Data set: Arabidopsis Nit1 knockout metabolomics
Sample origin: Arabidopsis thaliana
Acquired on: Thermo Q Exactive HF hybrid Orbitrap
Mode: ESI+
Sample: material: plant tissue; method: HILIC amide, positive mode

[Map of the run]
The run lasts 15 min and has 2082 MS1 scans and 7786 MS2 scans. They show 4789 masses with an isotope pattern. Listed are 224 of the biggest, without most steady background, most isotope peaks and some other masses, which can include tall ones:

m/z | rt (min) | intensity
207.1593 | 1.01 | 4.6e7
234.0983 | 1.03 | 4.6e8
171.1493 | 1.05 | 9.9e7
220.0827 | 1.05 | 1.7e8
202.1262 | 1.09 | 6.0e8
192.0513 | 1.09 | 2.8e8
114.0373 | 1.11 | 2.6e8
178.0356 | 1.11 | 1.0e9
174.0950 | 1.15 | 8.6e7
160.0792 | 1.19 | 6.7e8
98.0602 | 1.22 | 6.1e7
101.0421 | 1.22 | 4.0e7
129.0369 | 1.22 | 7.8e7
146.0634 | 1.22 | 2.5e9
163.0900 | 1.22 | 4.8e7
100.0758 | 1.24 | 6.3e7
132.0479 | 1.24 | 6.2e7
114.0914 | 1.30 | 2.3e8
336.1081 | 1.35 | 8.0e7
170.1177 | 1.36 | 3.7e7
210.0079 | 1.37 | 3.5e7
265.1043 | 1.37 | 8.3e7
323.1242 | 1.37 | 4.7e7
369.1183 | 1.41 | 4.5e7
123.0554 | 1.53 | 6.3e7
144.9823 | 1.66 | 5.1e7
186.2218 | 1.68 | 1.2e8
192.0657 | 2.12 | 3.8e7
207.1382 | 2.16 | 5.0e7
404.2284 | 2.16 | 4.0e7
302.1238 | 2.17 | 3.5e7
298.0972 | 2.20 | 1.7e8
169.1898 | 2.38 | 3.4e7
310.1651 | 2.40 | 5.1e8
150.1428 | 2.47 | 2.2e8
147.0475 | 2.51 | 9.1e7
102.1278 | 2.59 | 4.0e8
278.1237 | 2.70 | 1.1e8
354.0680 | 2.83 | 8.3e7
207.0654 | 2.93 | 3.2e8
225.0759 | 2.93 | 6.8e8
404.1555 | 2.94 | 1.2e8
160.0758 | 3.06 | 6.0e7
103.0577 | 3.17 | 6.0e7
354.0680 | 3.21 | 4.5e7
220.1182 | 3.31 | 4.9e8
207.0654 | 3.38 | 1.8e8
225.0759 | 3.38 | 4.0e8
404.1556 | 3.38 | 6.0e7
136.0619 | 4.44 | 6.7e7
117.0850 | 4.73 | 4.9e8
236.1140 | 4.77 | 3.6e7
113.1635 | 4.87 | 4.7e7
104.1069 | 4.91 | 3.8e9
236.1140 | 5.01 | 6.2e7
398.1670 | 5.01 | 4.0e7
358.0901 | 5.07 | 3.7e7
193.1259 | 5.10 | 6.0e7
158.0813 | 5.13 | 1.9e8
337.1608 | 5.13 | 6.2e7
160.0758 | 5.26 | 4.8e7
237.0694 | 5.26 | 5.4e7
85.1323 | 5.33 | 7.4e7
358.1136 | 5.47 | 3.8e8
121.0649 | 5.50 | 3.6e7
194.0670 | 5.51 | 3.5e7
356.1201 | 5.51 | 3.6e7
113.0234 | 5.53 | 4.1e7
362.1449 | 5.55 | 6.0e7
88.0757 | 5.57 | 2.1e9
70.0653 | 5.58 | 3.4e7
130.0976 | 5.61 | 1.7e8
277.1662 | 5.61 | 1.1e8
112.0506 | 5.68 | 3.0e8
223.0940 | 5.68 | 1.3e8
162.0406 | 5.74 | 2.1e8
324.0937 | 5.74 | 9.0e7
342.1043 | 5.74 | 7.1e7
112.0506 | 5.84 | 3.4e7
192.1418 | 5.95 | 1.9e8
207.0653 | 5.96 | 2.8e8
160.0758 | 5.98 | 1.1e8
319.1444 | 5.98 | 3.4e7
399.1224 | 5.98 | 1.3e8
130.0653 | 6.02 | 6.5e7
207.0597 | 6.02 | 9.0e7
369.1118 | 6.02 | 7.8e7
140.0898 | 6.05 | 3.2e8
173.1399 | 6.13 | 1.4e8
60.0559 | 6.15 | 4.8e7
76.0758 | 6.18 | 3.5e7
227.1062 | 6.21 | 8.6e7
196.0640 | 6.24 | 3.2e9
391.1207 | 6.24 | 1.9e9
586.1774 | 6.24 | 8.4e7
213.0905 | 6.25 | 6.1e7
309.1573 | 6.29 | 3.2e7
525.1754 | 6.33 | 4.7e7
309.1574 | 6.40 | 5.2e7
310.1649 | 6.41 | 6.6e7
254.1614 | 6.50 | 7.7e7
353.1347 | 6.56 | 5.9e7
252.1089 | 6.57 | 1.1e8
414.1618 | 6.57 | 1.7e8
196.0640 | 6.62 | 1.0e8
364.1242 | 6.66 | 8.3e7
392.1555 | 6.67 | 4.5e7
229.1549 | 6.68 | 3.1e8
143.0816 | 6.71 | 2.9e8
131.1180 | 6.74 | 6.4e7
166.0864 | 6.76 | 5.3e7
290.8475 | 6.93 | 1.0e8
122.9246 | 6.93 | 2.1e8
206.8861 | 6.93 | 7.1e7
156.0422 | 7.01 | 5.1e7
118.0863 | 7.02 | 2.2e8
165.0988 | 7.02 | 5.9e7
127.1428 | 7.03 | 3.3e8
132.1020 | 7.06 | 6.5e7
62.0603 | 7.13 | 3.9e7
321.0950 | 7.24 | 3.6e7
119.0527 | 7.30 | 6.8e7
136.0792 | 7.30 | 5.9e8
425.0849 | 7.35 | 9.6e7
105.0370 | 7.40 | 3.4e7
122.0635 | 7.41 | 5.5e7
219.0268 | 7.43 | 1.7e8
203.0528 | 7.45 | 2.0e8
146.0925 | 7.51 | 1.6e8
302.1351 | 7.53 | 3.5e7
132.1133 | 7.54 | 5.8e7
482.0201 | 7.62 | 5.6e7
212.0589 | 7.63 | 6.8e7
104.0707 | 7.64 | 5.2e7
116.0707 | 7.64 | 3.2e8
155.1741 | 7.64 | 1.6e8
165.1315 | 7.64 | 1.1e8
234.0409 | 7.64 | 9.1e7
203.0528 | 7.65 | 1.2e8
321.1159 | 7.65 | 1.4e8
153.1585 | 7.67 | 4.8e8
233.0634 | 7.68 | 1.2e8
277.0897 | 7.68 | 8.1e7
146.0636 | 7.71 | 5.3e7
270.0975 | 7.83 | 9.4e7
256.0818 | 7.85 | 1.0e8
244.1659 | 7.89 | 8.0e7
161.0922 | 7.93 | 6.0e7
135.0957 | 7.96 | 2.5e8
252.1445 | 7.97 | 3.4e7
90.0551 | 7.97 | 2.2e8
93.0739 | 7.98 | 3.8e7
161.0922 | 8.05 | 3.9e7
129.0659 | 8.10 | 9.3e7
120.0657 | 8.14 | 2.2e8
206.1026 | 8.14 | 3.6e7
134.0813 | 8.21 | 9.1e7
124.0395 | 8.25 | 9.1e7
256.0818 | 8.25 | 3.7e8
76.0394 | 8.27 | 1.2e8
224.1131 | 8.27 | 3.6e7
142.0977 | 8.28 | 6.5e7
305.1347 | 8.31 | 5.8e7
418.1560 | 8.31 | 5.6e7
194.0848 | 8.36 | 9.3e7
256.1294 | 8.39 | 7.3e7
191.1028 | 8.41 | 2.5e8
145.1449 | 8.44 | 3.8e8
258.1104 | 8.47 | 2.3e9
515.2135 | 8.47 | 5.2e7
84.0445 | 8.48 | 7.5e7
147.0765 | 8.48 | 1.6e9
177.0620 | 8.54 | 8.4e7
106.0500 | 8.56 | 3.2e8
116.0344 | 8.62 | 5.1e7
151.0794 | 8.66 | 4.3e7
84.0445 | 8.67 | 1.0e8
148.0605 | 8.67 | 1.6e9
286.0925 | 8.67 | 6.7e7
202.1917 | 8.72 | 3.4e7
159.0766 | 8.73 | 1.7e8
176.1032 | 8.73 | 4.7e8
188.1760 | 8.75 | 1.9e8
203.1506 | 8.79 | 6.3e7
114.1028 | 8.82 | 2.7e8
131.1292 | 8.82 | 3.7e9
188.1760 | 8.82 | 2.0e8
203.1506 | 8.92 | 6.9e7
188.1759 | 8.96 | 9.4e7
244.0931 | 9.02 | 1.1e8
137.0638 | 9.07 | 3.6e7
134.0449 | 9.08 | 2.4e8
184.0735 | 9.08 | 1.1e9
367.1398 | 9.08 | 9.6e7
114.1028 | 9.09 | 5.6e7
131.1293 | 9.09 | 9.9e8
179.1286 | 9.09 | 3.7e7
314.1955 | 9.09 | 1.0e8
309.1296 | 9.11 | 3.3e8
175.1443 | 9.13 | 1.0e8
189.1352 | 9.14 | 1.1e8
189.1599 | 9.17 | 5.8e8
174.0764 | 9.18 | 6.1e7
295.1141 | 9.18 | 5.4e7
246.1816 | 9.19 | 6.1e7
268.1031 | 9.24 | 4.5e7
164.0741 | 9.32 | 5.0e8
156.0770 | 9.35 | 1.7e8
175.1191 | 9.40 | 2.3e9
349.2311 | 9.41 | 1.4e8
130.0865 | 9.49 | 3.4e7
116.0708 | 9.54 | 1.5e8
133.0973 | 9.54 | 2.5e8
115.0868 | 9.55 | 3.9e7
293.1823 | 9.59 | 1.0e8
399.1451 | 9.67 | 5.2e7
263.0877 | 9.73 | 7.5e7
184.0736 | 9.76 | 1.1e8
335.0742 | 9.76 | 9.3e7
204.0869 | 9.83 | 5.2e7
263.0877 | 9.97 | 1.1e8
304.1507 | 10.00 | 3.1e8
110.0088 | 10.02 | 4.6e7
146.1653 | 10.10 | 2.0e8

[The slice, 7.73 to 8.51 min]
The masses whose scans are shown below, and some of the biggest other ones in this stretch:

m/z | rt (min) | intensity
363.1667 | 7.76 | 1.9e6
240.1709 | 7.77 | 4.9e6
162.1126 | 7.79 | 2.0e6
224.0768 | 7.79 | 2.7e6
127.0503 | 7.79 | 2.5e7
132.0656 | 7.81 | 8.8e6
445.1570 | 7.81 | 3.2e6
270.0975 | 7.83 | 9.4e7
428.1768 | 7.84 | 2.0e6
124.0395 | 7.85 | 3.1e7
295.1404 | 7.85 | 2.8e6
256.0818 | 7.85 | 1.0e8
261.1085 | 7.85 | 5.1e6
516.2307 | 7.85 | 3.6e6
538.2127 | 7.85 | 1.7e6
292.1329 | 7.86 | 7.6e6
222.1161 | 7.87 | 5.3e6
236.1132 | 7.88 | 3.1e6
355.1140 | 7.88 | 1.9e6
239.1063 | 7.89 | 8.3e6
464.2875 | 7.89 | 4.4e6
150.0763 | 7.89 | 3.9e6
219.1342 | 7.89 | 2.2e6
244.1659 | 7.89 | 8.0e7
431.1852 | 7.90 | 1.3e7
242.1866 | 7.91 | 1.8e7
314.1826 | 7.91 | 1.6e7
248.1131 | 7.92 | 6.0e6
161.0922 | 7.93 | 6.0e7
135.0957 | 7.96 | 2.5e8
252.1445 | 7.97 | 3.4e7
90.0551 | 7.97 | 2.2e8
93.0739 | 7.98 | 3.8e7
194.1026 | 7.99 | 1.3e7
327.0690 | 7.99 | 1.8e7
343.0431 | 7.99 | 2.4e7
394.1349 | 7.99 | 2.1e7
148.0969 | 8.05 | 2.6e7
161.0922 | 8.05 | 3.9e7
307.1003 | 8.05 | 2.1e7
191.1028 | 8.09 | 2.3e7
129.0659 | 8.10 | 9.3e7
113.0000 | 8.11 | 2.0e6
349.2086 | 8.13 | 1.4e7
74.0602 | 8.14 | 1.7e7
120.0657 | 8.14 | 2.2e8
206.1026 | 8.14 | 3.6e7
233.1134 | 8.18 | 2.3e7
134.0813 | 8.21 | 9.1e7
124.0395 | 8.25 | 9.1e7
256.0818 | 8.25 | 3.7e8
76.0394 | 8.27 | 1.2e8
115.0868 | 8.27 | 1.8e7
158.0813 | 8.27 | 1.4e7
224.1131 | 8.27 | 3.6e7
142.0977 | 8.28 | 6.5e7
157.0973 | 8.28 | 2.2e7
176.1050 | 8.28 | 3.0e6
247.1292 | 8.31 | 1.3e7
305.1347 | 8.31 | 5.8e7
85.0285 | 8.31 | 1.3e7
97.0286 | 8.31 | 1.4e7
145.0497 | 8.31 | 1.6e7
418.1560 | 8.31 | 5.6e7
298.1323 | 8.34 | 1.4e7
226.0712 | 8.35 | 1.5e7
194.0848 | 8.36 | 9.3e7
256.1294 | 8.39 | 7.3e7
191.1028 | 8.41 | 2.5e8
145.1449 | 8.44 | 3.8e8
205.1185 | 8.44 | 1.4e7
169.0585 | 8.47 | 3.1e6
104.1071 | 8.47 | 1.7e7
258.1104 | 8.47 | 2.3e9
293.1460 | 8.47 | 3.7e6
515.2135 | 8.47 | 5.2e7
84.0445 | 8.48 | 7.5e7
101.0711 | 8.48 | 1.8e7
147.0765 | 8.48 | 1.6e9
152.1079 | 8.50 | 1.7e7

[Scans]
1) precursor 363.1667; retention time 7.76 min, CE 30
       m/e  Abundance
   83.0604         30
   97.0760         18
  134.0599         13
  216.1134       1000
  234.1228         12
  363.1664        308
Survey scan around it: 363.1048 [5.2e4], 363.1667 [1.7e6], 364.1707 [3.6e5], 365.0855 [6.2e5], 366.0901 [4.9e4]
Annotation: Ion C17H23N4O5+, likely [M+H]+ of C17H22N4O5; structure open. Confidence 0.81.
Fragment ions:
m/z 363.1664 C17H23N4O5+ precursor
m/z 216.1134 C12H14N3O+

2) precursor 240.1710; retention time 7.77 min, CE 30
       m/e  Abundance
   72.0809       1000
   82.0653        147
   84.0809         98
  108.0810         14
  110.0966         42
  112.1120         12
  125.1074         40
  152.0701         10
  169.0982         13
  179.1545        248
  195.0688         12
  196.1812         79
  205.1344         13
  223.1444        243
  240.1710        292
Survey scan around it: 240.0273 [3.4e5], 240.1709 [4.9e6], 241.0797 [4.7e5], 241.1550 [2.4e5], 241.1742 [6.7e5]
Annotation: Ion C12H22N3O2+, likely [M+H]+ of C12H21N3O2; structure open. Confidence 0.99.
Chance of each structure for C12H21N3O2 [M+H]+:
14% NCCCCNCCCn1cccc1C(=O)O (in silico)
86% none of these
Fragment ions:
m/z 240.1710 C12H22N3O2+ precursor
m/z 223.1444 C12H19N2O2+ loss of NH3
m/z 196.1812 C11H22N3+ loss of CO2
m/z 179.1545 C11H19N2+ loss of CH3NO2
m/z 125.1074 C7H13N2+
m/z 110.0966 C7H12N+
m/z 84.0809 C5H10N+
m/z 82.0653 C5H8N+
m/z 72.0809 C4H10N+

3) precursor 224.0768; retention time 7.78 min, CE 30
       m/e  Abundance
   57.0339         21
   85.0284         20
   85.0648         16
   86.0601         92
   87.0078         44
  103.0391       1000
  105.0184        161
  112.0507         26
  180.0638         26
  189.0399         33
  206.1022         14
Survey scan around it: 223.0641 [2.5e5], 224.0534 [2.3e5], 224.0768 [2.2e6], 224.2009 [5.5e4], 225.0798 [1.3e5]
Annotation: Ion formula C7H14NO7+; adduct and structure open. Confidence 0.99.
Fragment ions:
m/z 105.0184 C3H5O4+
m/z 103.0391 C4H7O3+
m/z 87.0078 C3H3O3+

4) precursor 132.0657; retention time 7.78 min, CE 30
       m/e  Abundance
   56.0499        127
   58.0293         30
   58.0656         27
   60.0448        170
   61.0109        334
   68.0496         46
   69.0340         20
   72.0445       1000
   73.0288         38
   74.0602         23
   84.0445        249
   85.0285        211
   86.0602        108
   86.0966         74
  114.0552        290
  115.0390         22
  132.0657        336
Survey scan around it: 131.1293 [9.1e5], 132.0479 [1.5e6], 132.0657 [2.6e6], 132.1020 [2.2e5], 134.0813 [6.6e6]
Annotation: Ion formula C5H10NO3+; adduct and structure open. Confidence 1.00.
Chance of each structure for C5H11NO4 [M+H-H2O]+:
24% 3-amino-5-(hydroxymethyl)oxolane-2,4-diol, NC1C(O)OC(CO)C1O
12% 3-amino-2,4,5-trihydroxypentanal, NC(C(O)C=O)C(O)CO
5% 2-amino-3,4,5-trihydroxypentanal, NC(C=O)C(O)C(O)CO
5% 4-amino-4-deoxy-arabinopyranose, NC1COC(O)C(O)C1O
3% 5-(aminomethyl)oxolane-2,3,4-triol, NCC1OC(O)C(O)C1O
51% none of these
Fragment ions:
m/z 132.0657 C5H10NO3+ precursor
m/z 114.0552 C5H8NO2+ loss of H2O
m/z 86.0602 C4H8NO+ loss of CH2O2
m/z 85.0285 C4H5O2+ loss of CH5NO
m/z 84.0445 C4H6NO+ loss of CH4O2
m/z 72.0445 C3H6NO+ loss of C2H4O2
m/z 68.0496 C4H6N+ loss of CH2O2 + H2O
m/z 60.0448 C2H6NO+ loss of C3H4O2
m/z 56.0499 C3H6N+ loss of C2H4O3

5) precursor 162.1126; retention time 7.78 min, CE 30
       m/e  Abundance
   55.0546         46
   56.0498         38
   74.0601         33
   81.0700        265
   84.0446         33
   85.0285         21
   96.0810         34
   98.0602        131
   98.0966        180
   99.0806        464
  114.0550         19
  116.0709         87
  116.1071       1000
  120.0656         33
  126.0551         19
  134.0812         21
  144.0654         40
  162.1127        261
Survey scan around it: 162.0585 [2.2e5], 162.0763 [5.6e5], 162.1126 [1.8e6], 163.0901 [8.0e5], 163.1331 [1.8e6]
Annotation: Ion formula C7H16NO3+; adduct and structure open. Confidence 1.00. Class: Carboxylic acids and derivatives.
Fragment ions:
m/z 162.1127 C7H16NO3+ precursor
m/z 116.1071 C6H14NO+ loss of CH2O2
m/z 116.0709 C5H10NO2+ loss of C2H6O
m/z 99.0806 C6H11O+ loss of CH5NO2
m/z 98.0966 C6H12N+ loss of CH2O2 + H2O
m/z 98.0602 C5H8NO+
m/z 81.0700 C6H9+
m/z 55.0546 C4H7+

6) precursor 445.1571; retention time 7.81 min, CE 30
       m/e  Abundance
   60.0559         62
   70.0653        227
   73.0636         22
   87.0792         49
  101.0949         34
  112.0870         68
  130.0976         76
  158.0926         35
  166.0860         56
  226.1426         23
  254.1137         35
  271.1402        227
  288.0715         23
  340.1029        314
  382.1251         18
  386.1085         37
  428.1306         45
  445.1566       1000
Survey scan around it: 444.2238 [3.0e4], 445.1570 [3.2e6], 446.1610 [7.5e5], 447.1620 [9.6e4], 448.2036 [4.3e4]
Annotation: Best ion formula, uncertain: C17H25N4O10+. Confidence 0.81. Class: Carboxylic acids and derivatives.
Fragment ions:
m/z 445.1566 C17H25N4O10+ precursor
m/z 428.1306 C17H22N3O10+ loss of NH3
m/z 386.1085 C16H20NO10+ loss of CH5N3
m/z 382.1251 C16H20N3O8+ loss of CH5NO2
m/z 340.1029 C15H18NO8+
m/z 288.0715 C11H14NO8+
m/z 271.1402 C11H19N4O4+
m/z 254.1137 C11H16N3O4+
m/z 166.0860 C9H12NO2+
m/z 158.0926 C6H12N3O2+
m/z 130.0976 C5H12N3O+
m/z 112.0870 C5H10N3+
m/z 70.0653 C4H8N+

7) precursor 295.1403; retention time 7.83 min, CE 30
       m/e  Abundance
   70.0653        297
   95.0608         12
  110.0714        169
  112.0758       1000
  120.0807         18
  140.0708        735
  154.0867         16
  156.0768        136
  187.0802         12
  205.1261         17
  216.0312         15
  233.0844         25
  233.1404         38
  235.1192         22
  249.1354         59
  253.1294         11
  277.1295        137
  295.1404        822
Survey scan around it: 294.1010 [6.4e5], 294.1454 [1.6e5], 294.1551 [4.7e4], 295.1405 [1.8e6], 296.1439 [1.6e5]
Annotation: Ion C13H19N4O4+, likely [M+H]+ of C13H18N4O4; structure open. Confidence 1.00.
Chance of each structure for C13H18N4O4 [M+H]+:
22% CC(=O)N1CCCC1C(=O)NC(Cc1cnc[nH]1)C(=O)O (in silico)
78% none of these
Fragment ions:
m/z 295.1404 C13H19N4O4+ precursor
m/z 277.1295 C13H17N4O3+ loss of H2O
m/z 249.1354 C12H17N4O2+ loss of CH2O2
m/z 156.0768 C6H10N3O2+
m/z 140.0708 C7H10NO2+
m/z 112.0758 C6H10NO+
m/z 110.0714 C5H8N3+
m/z 70.0653 C4H8N+

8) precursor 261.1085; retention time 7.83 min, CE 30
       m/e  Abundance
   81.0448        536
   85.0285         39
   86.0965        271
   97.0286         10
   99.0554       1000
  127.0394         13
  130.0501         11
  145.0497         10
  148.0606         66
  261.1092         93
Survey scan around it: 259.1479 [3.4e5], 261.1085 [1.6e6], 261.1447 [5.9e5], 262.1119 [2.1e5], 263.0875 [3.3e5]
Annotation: Ion C10H17N2O6+, likely [M+H]+ of C10H16N2O6; structure open. Confidence 1.00.
Chance of each structure for C10H16N2O6 [M+H]+:
20% OCC1OC(OCc2cnc[nH]2)C(O)C(O)C1O (in silico)
80% none of these
Fragment ions:
m/z 261.1092 C10H17N2O6+ precursor
m/z 148.0606 C5H10NO4+
m/z 99.0554 C4H7N2O+
m/z 86.0965 C5H12N+
m/z 81.0448 C4H5N2+

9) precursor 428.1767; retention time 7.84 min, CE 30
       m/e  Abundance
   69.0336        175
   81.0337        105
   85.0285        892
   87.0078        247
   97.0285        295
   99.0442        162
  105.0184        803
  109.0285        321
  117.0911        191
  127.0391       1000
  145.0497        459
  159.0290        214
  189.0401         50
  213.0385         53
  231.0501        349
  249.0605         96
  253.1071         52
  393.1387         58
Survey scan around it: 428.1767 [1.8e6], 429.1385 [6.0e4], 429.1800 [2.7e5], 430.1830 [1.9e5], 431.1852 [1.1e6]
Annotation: Ion C16H30NO12+, likely [M+NH4]+ of C16H26O12; structure open. Confidence 0.99.
Fragment ions:
m/z 393.1387 C16H25O11+ loss of H2O + NH3
m/z 253.1071 C13H17O5+
m/z 249.0605 C9H13O8+
m/z 231.0501 C9H11O7+
m/z 189.0401 C7H9O6+
m/z 159.0290 C6H7O5+
m/z 145.0497 C6H9O4+
m/z 127.0391 C6H7O3+
m/z 117.0911 C6H13O2+
m/z 109.0285 C6H5O2+
m/z 105.0184 C3H5O4+
m/z 99.0442 C5H7O2+
m/z 97.0285 C5H5O2+
m/z 87.0078 C3H3O3+
m/z 85.0285 C4H5O2+
m/z 81.0337 C5H5O+
m/z 69.0336 C4H5O+

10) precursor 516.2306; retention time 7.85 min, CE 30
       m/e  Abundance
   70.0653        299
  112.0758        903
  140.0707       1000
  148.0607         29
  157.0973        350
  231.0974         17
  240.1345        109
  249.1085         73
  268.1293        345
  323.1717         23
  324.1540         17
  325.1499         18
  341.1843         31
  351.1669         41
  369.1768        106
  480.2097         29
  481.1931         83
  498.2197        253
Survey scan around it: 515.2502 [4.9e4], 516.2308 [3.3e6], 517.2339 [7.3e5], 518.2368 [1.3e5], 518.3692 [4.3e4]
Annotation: Ion C21H34N5O10+, likely [M+H]+ of C21H33N5O10; structure open. Confidence 1.00.
Chance of each structure for C21H33N5O10 [M+H]+:
19% CC(=O)N1CCCC1C(=O)NC(CCC(N)=O)C(=O)NC(C(=O)NC(CCC(=O)O)C(=O)O)C(C)O (in silico)
81% none of these
Fragment ions:
m/z 498.2197 C21H32N5O9+ loss of H2O
m/z 481.1931 C21H29N4O9+ loss of H2O + NH3
m/z 351.1669 C16H23N4O5+
m/z 268.1293 C12H18N3O4+
m/z 249.1085 C9H17N2O6+
m/z 240.1345 C11H18N3O3+
m/z 157.0973 C7H13N2O2+
m/z 140.0707 C7H10NO2+
m/z 112.0758 C6H10NO+
m/z 70.0653 C4H8N+

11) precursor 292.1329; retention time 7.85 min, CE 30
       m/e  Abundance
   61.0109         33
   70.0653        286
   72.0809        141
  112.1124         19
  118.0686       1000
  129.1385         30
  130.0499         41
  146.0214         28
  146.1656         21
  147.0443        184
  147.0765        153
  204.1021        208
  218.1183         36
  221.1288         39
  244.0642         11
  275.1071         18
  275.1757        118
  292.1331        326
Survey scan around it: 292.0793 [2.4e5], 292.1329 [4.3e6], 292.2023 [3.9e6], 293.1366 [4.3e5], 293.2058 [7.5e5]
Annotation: Ion C11H22N3O4S+, likely [M+H]+ of C11H21N3O4S; structure open. Confidence 0.99.
Chance of each structure for C11H21N3O4S [M+H]+:
22% CNC(CCSC)C(=O)NC(CCC(N)=O)C(=O)O (in silico)
78% none of these
Fragment ions:
m/z 292.1331 C11H22N3O4S+ precursor
m/z 147.0765 C5H11N2O3+
m/z 147.0443 C9H7O2+
m/z 130.0499 C5H8NO3+
m/z 118.0686 C5H12NS+
m/z 72.0809 C4H10N+
m/z 70.0653 C4H8N+

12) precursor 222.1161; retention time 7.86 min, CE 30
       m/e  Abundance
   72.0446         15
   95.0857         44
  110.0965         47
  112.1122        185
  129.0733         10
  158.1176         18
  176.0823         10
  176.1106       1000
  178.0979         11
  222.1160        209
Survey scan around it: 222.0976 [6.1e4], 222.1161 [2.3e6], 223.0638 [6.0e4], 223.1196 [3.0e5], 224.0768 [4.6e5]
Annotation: Ion C9H20NO3S+, likely [M+H]+ of C9H19NO3S; structure open. Confidence 1.00.
Chance of each structure for C9H19NO3S [M+H]+:
10% CS(=O)CCCCCCC(N)C(=O)O (in silico)
4% N-hydroxytetrahomomethionine, CSCCCCCCC(NO)C(=O)O
86% none of these
Fragment ions:
m/z 222.1160 C9H20NO3S+ precursor
m/z 176.1106 C8H18NOS+ loss of CH2O2
m/z 112.1122 C7H14N+
m/z 110.0965 C7H12N+
m/z 95.0857 C7H11+

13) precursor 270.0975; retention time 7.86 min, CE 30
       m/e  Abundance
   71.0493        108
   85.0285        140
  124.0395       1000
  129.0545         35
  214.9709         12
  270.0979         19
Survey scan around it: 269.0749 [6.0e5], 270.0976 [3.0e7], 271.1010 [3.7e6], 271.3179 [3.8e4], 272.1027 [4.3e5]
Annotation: Ion formula C12H16NO6+; adduct and structure open. Confidence 0.99.
Chance of each structure for C12H15NO6 [M+H]+:
14% CC1OC([n+]2cccc(C(=O)[O-])c2)C(O)C(O)C1O (in silico)
7% CC1OC(OC(=O)c2cccnc2)C(O)C(O)C1O
79% none of these
Fragment ions:
m/z 270.0979 C12H16NO6+ precursor
m/z 124.0395 C6H6NO2+
m/z 85.0285 C4H5O2+
m/z 71.0493 C4H7O+

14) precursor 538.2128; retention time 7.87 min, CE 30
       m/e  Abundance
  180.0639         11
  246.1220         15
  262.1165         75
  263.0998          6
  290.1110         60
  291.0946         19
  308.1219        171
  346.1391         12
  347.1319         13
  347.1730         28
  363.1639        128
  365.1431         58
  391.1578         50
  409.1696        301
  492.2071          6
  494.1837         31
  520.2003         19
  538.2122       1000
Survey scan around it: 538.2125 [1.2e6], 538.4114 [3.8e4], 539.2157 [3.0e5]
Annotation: Elutes with scan 10, and together they fit one molecule, C21H33N5O10, as [M+H]+ there and [M+Na]+ here. So this ion is probably C21H33N5NaO10+.
Fragment ions:
m/z 538.2122 C21H33N5NaO10+ precursor
m/z 409.1696 C16H26N4NaO7+
m/z 391.1578 C15H28NaO10+
m/z 308.1219 C12H19N3NaO5+
m/z 290.1110 C12H17N3NaO4+
m/z 262.1165 C11H17N3NaO3+
m/z 246.1220 C11H17N3NaO2+

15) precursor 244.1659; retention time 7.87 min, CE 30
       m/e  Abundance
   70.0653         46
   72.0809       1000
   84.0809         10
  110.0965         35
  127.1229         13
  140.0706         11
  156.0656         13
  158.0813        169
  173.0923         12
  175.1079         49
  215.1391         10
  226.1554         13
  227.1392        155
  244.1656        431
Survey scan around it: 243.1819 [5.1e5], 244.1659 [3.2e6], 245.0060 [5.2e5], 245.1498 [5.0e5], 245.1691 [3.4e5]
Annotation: Best ion formula, uncertain: C11H22N3O3+. Confidence 0.89.
Fragment ions:
m/z 244.1656 C11H22N3O3+ precursor
m/z 227.1392 C11H19N2O3+ loss of NH3
m/z 175.1079 C7H15N2O3+ loss of C4H7N
m/z 158.0813 C7H12NO3+ loss of C4H10N2
m/z 72.0809 C4H10N+
m/z 70.0653 C4H8N+

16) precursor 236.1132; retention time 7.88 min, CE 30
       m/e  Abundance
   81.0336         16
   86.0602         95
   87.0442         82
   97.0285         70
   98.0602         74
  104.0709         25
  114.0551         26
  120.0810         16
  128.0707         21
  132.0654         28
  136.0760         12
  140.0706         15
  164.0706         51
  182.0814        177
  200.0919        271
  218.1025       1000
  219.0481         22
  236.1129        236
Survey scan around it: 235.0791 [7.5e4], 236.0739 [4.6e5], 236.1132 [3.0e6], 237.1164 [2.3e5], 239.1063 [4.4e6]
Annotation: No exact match. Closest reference: a known compound, CC(CO)NC(C=O)C(O)C(O)C(O)CO ([M+H]+ 238.1285), shifted by -2.0157 (-H2). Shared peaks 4, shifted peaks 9. Likely C9H17NO6, observed as [M+H]+. Most simply two fewer hydrogens (one more ring or double bond), position undetermined. The link is tentative.
Fragment ions:
m/z 236.1129 C9H18NO6+ precursor
m/z 218.1025 C9H16NO5+ loss of H2O
m/z 200.0919 C9H14NO4+ loss of 2 H2O
m/z 182.0814 C9H12NO3+ loss of 3 H2O
m/z 164.0706 C9H10NO2+
m/z 140.0706 C7H10NO2+
m/z 136.0760 C8H10NO+
m/z 128.0707 C6H10NO2+
m/z 114.0551 C5H8NO2+
m/z 98.0602 C5H8NO+
m/z 97.0285 C5H5O2+
m/z 86.0602 C4H8NO+

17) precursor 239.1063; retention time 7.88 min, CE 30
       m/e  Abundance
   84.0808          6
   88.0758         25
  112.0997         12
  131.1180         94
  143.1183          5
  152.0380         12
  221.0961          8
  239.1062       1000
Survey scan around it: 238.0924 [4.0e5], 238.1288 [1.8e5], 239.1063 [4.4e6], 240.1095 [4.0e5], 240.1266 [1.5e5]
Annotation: Tentative: 4-(2-Hydroxyethyl)-1-piperazineethanesulfonic acid (C8H18N2O4S, [M+H]+), O=S(=O)([O-])CCN1CC[NH+](CCO)CC1, or a close isomer.
Fragment ions:
m/z 239.1062 C8H19N2O4S+ precursor
m/z 221.0961 C8H17N2O3S+ loss of H2O
m/z 152.0380 C4H10NO3S+ loss of C4H9NO
m/z 143.1183 C7H15N2O+ loss of CH4O3S
m/z 131.1180 C6H15N2O+
m/z 88.0758 C4H10NO+
m/z 84.0808 C5H10N+

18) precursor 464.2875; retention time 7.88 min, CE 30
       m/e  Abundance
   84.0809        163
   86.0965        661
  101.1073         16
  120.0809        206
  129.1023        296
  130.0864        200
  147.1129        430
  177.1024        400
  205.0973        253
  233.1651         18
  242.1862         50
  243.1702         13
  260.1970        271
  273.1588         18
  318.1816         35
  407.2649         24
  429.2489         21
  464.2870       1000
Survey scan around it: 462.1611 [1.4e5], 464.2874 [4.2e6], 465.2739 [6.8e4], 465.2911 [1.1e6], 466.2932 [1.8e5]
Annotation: Ion C23H38N5O5+, likely [M+H]+ of C23H37N5O5; structure open. Confidence 1.00.
Chance of each structure for C23H37N5O5 [M+H]+:
19% CC(C)CC(NC(=O)C(Cc1ccccc1)NC(=O)CN)C(=O)NC(CCCCN)C(=O)O (in silico)
81% none of these
Fragment ions:
m/z 464.2870 C23H38N5O5+ precursor
m/z 318.1816 C17H24N3O3+
m/z 260.1970 C12H26N3O3+
m/z 242.1862 C12H24N3O2+
m/z 205.0973 C11H13N2O2+
m/z 177.1024 C10H13N2O+
m/z 147.1129 C6H15N2O2+
m/z 130.0864 C6H12NO2+
m/z 129.1023 C6H13N2O+
m/z 120.0809 C8H10N+
m/z 86.0965 C5H12N+
m/z 84.0809 C5H10N+

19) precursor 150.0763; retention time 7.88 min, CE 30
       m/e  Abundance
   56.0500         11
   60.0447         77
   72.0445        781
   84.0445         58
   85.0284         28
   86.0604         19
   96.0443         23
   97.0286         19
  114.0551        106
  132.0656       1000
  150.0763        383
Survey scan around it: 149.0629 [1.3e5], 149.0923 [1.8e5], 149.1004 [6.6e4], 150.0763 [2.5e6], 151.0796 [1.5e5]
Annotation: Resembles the [M+H]+ spectrum of Glucosamine (NC1C(O)OC(CO)C(O)C1O, m/z 180.0866); the precursor differs by -CH2O. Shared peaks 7, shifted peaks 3. That gives C5H11NO4 ([M+H]+). The scaffold is a hypothesis.
Fragment ions:
m/z 150.0763 C5H12NO4+ precursor
m/z 132.0656 C5H10NO3+ loss of H2O
m/z 114.0551 C5H8NO2+ loss of 2 H2O
m/z 97.0286 C5H5O2+ loss of 2 H2O + NH3
m/z 96.0443 C5H6NO+ loss of 3 H2O
m/z 86.0604 C4H8NO+ loss of CH2O2 + H2O
m/z 85.0284 C4H5O2+
m/z 84.0445 C4H6NO+
m/z 72.0445 C3H6NO+ loss of C2H6O3
m/z 60.0447 C2H6NO+ loss of C3H6O3
m/z 56.0500 C3H6N+ loss of C2H6O4

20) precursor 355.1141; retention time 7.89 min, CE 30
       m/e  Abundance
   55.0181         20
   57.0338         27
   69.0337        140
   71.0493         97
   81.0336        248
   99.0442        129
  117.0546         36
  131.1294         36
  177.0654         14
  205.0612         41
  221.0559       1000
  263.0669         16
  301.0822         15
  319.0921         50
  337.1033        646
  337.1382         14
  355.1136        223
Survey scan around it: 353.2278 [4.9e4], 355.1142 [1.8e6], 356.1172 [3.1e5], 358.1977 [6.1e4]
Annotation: Ion C15H19N2O8+, likely [M+H]+ of C15H18N2O8; structure open. Confidence 0.97.
Fragment ions:
m/z 355.1136 C15H19N2O8+ precursor
m/z 337.1033 C15H17N2O7+ loss of H2O
m/z 319.0921 C15H15N2O6+ loss of 2 H2O
m/z 221.0559 C10H9N2O4+
m/z 205.0612 C10H9N2O3+
m/z 99.0442 C5H7O2+
m/z 81.0336 C5H5O+
m/z 71.0493 C4H7O+
m/z 69.0337 C4H5O+

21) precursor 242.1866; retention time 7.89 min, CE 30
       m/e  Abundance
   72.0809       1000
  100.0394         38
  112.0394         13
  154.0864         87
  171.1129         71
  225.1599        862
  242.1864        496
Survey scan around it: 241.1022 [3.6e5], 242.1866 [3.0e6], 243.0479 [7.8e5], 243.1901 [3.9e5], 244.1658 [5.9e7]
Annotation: Ion C12H24N3O2+, likely [M+H]+ of C12H23N3O2; structure open. Confidence 0.90.
Fragment ions:
m/z 242.1864 C12H24N3O2+ precursor
m/z 225.1599 C12H21N2O2+ loss of NH3
m/z 171.1129 C8H15N2O2+ loss of C4H9N
m/z 154.0864 C8H12NO2+ loss of C4H12N2
m/z 72.0809 C4H10N+

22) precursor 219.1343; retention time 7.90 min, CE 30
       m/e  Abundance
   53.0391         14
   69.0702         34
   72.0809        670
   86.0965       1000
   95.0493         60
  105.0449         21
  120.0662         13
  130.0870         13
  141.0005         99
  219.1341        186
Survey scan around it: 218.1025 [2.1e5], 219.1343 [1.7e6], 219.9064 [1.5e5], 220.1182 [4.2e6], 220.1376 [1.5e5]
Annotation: Ion formula C9H19N2O4+; adduct and structure open. Confidence 1.00. Class: Carboxylic acids and derivatives.
Fragment ions:
m/z 219.1341 C9H19N2O4+ precursor
m/z 95.0493 C6H7O+
m/z 86.0965 C5H12N+
m/z 72.0809 C4H10N+

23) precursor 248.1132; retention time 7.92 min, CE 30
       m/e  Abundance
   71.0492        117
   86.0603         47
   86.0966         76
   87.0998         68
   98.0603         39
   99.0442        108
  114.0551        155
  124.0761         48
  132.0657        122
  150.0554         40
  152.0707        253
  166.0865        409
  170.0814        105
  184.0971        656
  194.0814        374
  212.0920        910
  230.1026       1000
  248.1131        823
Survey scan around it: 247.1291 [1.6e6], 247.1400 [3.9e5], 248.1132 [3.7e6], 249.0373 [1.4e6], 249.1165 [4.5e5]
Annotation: Ion C10H18NO6+, likely [M+H]+ of C10H17NO6; structure open. Confidence 0.96.
Fragment ions:
m/z 248.1131 C10H18NO6+ precursor
m/z 230.1026 C10H16NO5+ loss of H2O
m/z 212.0920 C10H14NO4+ loss of 2 H2O
m/z 194.0814 C10H12NO3+ loss of 3 H2O
m/z 184.0971 C9H14NO3+ loss of CH2O2 + H2O
m/z 170.0814 C8H12NO3+ loss of C2H6O3
m/z 166.0865 C9H12NO2+
m/z 152.0707 C8H10NO2+
m/z 150.0554 C8H8NO2+
m/z 132.0657 C5H10NO3+
m/z 124.0761 C7H10NO+
m/z 114.0551 C5H8NO2+
m/z 99.0442 C5H7O2+
m/z 86.0966 C5H12N+
m/z 86.0603 C4H8NO+
m/z 71.0492 C4H7O+

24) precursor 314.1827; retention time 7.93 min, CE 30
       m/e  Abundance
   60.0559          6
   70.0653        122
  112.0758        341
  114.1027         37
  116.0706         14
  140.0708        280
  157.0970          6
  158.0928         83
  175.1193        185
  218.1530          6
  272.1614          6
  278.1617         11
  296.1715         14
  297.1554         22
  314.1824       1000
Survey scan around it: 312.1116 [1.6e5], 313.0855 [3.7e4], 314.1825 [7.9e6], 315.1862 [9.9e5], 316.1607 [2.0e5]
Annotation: Ion C13H24N5O4+, likely [M+H]+ of C13H23N5O4; structure open. Confidence 0.99.
Fragment ions:
m/z 314.1824 C13H24N5O4+ precursor
m/z 297.1554 C13H21N4O4+ loss of NH3
m/z 296.1715 C13H22N5O3+ loss of H2O
m/z 175.1193 C6H15N4O2+
m/z 158.0928 C6H12N3O2+
m/z 140.0708 C7H10NO2+
m/z 114.1027 C5H12N3+
m/z 112.0758 C6H10NO+
m/z 70.0653 C4H8N+

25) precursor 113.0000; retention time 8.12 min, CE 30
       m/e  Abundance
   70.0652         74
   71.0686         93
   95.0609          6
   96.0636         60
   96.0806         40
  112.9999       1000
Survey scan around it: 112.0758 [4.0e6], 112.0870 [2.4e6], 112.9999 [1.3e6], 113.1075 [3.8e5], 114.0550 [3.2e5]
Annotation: No confident formula. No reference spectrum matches.

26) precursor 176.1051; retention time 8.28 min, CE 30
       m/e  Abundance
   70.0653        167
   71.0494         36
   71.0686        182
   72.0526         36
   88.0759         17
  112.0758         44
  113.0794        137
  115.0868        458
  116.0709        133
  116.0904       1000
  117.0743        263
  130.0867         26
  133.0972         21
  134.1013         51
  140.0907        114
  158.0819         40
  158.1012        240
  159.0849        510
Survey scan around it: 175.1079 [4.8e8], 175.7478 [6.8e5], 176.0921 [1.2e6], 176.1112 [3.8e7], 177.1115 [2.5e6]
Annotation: Fragments with one fitting formula: 116.0709 C5H10NO2+, 115.0868 C5H11N2O+, 70.0653 C4H8N+. No confident formula. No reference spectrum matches. The spectrum may be mixed.

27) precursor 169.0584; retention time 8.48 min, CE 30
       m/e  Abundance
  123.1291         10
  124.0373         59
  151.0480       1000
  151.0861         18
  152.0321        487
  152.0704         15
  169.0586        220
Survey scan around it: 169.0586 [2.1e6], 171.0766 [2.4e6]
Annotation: [M+Na]+ of C5H10N2O3: Glutamine, NC(=O)CCC(N)C(=O)O. Confidence 0.94.
Chance of each structure for C5H10N2O3 [M+Na]+:
94% Glutamine, NC(=O)CCC(N)C(=O)O
6% none of these
Fragment ions:
m/z 169.0586 C5H10N2NaO3+ precursor
m/z 152.0321 C5H7NNaO3+ loss of NH3
m/z 151.0480 C5H8N2NaO2+ loss of H2O
m/z 124.0373 C4H7NNaO2+ loss of CH3NO

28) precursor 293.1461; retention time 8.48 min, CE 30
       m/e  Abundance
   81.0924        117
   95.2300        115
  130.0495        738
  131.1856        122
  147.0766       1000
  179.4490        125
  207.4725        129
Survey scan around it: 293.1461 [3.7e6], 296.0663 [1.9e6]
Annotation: Elutes with scan 27, and together they fit one molecule, C5H10N2O3, as [M+Na]+ there and [2M+H]+ here. So this ion is probably C10H21N4O6+.
Fragment ions:
m/z 147.0766 C5H11N2O3+
m/z 130.0495 C5H8NO3+

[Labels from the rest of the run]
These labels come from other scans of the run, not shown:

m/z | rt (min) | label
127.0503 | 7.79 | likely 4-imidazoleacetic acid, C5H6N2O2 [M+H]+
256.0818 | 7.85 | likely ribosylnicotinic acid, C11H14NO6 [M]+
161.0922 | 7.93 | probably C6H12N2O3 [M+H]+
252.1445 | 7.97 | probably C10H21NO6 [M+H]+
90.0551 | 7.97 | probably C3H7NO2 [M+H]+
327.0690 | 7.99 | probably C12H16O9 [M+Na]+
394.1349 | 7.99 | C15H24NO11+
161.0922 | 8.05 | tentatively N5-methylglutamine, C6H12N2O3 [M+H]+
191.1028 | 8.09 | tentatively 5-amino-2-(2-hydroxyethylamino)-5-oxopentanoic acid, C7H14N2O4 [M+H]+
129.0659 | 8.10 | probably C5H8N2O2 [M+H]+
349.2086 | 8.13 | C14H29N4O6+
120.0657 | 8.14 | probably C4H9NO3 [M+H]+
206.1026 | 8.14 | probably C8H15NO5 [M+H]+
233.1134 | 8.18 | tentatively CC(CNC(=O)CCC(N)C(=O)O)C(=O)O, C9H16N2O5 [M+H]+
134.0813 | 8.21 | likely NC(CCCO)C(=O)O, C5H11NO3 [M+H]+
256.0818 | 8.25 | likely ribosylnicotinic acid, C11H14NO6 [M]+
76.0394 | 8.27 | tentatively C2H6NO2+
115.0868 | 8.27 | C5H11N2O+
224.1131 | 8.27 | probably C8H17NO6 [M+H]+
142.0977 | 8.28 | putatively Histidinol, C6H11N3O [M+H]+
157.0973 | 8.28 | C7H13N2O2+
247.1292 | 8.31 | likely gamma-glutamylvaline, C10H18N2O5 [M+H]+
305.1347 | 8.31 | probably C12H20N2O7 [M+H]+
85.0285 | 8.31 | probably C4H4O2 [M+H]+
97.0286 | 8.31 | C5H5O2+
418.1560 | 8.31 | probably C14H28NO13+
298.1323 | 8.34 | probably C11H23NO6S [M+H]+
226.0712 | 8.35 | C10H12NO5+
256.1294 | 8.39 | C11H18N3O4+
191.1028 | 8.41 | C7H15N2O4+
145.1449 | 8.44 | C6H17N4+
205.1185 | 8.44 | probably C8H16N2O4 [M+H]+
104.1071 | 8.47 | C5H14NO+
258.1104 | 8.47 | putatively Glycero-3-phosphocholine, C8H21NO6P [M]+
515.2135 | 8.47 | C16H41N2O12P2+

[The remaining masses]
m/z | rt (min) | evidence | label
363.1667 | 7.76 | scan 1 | probably C17H22N4O5 [M+H]+
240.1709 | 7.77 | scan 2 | probably C12H21N3O2 [M+H]+
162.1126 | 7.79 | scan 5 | C7H16NO3+
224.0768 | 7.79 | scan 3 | C7H14NO7+
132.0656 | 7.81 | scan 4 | C5H10NO3+
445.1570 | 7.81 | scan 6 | tentatively C17H25N4O10+
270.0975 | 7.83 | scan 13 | C12H16NO6+
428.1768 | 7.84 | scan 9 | probably C16H26O12 [M+NH4]+
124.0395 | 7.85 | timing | probably an in-source fragment of the molecule that gives 270.0975 (C12H16NO6+)
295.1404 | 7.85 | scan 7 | probably C13H18N4O4 [M+H]+
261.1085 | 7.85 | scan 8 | probably C10H16N2O6 [M+H]+
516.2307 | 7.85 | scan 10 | probably C21H33N5O10 [M+H]+
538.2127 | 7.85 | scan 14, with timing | probably [M+Na]+ of the molecule that gives 516.2307 (C21H33N5O10)
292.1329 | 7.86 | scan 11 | probably C11H21N3O4S [M+H]+
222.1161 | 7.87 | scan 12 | probably C9H19NO3S [M+H]+
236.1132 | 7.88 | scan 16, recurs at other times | probably C9H17NO6 [M+H]+ (perhaps background, or a peak's tail)
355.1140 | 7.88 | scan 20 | probably C15H18N2O8 [M+H]+
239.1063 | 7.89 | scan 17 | tentatively 4-(2-Hydroxyethyl)-1-piperazineethanesulfonic acid or an isomer, C8H18N2O4S [M+H]+, usually a lab contaminant
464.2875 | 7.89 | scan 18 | probably C23H37N5O5 [M+H]+
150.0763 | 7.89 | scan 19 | probably C5H11NO4 [M+H]+
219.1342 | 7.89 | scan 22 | C9H19N2O4+
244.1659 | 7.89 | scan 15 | tentatively C11H22N3O3+
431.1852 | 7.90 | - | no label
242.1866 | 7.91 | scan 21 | probably C12H23N3O2 [M+H]+
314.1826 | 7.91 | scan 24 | probably C13H23N5O4 [M+H]+
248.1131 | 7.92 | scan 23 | probably C10H17NO6 [M+H]+
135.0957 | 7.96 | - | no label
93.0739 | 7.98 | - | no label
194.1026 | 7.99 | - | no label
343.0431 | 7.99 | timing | probably [M+K]+ of the molecule that gives 327.0690 (C12H16O9)
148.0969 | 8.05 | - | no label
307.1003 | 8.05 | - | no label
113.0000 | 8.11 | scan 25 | no label
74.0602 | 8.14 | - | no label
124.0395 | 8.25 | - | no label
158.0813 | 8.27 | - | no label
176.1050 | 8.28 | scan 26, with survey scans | probably an isotope peak of 175.1079
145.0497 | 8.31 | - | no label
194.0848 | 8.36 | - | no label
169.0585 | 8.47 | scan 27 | Glutamine, C5H10N2O3 [M+Na]+
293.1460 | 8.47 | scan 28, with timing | probably [2M+H]+ of the molecule that gives 169.0585 (Glutamine)
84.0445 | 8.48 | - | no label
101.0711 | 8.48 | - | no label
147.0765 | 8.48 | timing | probably [M+H]+ of the molecule that gives 169.0585 (Glutamine)
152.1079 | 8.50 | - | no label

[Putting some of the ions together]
- At 7.85 min, 2 masses probably come from one molecule, C21H33N5O10: 516.2307 [M+H]+ and 538.2127 [M+Na]+.
- At 7.99 min, 2 masses probably come from one molecule, C12H16O9: 327.0690 [M+Na]+ and 343.0431 [M+K]+.
- At 8.47 min, 3 masses probably come from one molecule, Glutamine (C5H10N2O3): 169.0585 [M+Na]+, 147.0765 [M+H]+ and 293.1460 [2M+H]+.